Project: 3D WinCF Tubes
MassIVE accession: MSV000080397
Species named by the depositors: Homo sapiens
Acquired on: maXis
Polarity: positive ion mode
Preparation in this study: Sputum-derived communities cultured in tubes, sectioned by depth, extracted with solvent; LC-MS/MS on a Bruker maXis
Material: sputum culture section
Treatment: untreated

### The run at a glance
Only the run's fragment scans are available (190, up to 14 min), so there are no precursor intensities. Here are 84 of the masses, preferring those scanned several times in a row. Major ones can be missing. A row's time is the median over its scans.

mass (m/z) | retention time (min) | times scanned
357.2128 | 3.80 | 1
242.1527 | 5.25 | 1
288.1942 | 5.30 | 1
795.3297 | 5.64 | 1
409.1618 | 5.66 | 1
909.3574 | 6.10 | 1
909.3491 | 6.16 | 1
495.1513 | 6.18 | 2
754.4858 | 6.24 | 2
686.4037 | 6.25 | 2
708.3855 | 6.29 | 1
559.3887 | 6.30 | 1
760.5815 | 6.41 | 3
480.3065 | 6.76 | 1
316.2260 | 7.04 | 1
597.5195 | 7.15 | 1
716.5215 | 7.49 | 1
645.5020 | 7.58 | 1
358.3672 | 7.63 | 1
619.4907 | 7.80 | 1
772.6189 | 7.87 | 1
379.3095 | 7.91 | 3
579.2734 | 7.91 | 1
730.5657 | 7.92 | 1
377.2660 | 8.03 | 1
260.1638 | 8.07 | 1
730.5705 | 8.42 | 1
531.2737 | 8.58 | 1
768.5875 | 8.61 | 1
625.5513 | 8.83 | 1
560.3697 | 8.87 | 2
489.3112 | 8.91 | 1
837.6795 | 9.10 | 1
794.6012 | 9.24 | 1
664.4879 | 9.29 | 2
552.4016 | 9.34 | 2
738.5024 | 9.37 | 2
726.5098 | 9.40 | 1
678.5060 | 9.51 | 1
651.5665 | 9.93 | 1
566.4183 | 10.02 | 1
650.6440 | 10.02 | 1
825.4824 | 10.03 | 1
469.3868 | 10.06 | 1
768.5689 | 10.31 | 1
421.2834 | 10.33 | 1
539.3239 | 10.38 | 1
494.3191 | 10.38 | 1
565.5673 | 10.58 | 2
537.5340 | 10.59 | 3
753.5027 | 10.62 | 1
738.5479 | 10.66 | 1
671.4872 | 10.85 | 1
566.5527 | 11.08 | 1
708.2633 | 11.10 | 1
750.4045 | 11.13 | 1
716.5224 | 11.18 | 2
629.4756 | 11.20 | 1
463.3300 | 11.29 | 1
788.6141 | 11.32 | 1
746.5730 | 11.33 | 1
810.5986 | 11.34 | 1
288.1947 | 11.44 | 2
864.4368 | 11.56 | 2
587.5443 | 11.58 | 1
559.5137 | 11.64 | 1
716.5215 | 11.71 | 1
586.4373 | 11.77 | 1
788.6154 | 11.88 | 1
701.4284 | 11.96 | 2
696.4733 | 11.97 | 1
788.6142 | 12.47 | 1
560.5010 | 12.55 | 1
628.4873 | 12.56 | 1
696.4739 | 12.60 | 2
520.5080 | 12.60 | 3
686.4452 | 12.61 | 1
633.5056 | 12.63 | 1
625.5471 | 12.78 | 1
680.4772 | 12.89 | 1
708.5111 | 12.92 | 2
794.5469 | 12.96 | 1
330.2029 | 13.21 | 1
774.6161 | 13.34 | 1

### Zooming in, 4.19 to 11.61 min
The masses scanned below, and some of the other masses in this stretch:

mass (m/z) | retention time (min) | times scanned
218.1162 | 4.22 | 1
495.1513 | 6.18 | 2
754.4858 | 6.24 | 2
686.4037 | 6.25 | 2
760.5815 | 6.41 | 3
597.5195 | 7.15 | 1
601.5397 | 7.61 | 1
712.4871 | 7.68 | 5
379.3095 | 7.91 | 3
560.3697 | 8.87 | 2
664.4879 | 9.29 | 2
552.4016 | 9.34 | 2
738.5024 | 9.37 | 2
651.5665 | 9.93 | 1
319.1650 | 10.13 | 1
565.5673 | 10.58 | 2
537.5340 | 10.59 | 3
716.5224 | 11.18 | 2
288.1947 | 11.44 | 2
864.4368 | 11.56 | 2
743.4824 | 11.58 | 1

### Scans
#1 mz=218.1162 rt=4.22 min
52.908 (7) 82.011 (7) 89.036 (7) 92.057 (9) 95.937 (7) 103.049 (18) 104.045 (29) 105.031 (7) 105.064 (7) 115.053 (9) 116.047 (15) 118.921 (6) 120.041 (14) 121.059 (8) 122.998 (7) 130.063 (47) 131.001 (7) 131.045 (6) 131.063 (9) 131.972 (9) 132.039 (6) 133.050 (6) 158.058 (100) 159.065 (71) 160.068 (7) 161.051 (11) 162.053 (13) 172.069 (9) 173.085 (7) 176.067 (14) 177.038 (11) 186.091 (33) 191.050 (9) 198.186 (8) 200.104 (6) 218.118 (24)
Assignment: Best ion formula, uncertain: C13H16NO2+. Much of the strong signal is not assigned to this ion.

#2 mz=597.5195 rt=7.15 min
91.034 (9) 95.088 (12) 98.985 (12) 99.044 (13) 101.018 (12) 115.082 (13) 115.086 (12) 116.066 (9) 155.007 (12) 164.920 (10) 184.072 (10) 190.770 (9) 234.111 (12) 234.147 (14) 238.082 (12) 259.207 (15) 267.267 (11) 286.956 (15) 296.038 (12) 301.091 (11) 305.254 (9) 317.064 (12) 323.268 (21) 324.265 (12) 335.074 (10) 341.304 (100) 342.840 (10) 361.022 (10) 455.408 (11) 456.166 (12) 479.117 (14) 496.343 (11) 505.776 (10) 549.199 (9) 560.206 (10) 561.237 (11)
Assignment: Fragments with one fitting formula: 115.086 C5H11N2O+. Formula candidates: C35H69N2O5+ 0.11. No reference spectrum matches.

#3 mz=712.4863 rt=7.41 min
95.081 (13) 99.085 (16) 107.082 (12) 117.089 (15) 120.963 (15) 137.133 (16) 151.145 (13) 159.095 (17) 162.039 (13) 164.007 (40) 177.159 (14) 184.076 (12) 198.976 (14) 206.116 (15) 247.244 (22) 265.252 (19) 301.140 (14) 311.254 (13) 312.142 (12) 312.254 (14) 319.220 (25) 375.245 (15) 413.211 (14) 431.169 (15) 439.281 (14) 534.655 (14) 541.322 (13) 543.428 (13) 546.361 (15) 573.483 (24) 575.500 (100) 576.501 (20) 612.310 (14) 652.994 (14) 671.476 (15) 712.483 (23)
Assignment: Best ion formula, uncertain: C39H71NO8P+. A better scan would help confirm this.

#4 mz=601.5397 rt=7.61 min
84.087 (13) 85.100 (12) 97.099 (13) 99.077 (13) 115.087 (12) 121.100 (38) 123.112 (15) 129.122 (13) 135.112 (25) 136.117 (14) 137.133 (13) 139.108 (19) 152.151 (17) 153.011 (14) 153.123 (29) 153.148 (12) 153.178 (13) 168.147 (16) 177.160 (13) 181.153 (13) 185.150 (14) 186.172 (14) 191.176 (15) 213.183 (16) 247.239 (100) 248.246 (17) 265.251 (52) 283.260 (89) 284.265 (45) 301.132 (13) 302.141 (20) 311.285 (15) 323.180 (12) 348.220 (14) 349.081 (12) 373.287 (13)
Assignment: Best ion formula, uncertain: C36H73O6+. Much of the strong signal is not assigned to this ion.

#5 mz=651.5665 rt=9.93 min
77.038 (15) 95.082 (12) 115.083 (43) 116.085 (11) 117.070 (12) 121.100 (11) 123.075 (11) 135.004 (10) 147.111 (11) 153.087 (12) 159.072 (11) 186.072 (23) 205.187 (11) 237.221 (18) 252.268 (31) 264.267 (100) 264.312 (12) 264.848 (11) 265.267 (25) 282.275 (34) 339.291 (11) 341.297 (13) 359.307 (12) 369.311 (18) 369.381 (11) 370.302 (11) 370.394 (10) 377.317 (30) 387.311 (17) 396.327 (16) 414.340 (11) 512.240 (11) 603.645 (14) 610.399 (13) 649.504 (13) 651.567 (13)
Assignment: Fragments with one fitting formula: 147.111 C6H15N2O2+, 117.070 C9H9+. No confident formula. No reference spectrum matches.

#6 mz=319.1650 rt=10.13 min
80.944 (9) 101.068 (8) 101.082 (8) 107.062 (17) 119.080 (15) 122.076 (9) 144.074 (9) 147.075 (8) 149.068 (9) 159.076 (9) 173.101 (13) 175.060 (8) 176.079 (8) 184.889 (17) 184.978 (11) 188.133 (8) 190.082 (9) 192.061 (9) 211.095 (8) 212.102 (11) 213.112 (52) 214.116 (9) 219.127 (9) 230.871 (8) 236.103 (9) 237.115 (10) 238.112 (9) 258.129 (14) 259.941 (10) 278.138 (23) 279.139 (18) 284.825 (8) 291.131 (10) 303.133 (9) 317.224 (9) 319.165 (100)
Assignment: Mass differences fit C2H4 to 291.131. Fragments with one fitting formula: 147.075 C5H11N2O3+, 119.080 C4H11N2O2+. No confident formula. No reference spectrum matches.

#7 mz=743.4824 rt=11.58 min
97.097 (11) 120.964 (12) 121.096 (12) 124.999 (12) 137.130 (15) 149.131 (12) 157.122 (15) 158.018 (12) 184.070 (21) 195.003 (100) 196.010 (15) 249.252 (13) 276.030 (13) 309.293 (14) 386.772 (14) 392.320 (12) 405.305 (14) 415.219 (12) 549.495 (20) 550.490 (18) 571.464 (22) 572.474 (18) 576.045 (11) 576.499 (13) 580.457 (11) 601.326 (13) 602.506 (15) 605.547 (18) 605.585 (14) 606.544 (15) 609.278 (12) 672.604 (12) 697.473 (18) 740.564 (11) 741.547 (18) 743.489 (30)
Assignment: Best ion formula, uncertain: C38H73NaO10P+. Estimated probability 0.58.
Peak formulas, by exact mass: m/z 157.122 C9H17O2+; m/z 415.219 C19H37NaO6P+; m/z 697.473 C37H71NaO8P+ (CH2O2 lost); m/z 743.489 C38H73NaO10P+ precursor

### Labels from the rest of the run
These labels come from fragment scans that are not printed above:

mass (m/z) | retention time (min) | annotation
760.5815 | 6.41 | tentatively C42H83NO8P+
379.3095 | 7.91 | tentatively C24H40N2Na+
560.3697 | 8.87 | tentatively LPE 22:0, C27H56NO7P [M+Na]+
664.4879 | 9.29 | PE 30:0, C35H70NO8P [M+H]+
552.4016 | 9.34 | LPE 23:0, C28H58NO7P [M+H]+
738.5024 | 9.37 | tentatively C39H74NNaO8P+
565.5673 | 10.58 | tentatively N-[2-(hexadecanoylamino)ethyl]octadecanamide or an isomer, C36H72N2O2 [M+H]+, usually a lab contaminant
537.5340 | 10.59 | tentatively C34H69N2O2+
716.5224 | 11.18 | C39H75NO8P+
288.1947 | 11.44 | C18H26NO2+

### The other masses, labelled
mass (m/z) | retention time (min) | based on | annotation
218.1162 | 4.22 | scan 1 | tentatively C13H16NO2+ (the spectrum may be mixed)
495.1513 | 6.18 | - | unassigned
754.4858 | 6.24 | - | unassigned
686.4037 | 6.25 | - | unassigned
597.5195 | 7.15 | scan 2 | unassigned
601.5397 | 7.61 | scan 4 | tentatively C36H73O6+ (the spectrum may be mixed)
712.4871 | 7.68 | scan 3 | tentatively C39H71NO8P+
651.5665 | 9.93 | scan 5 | unassigned
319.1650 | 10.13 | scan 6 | unassigned
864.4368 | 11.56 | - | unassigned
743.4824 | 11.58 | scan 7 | tentatively C38H73NaO10P+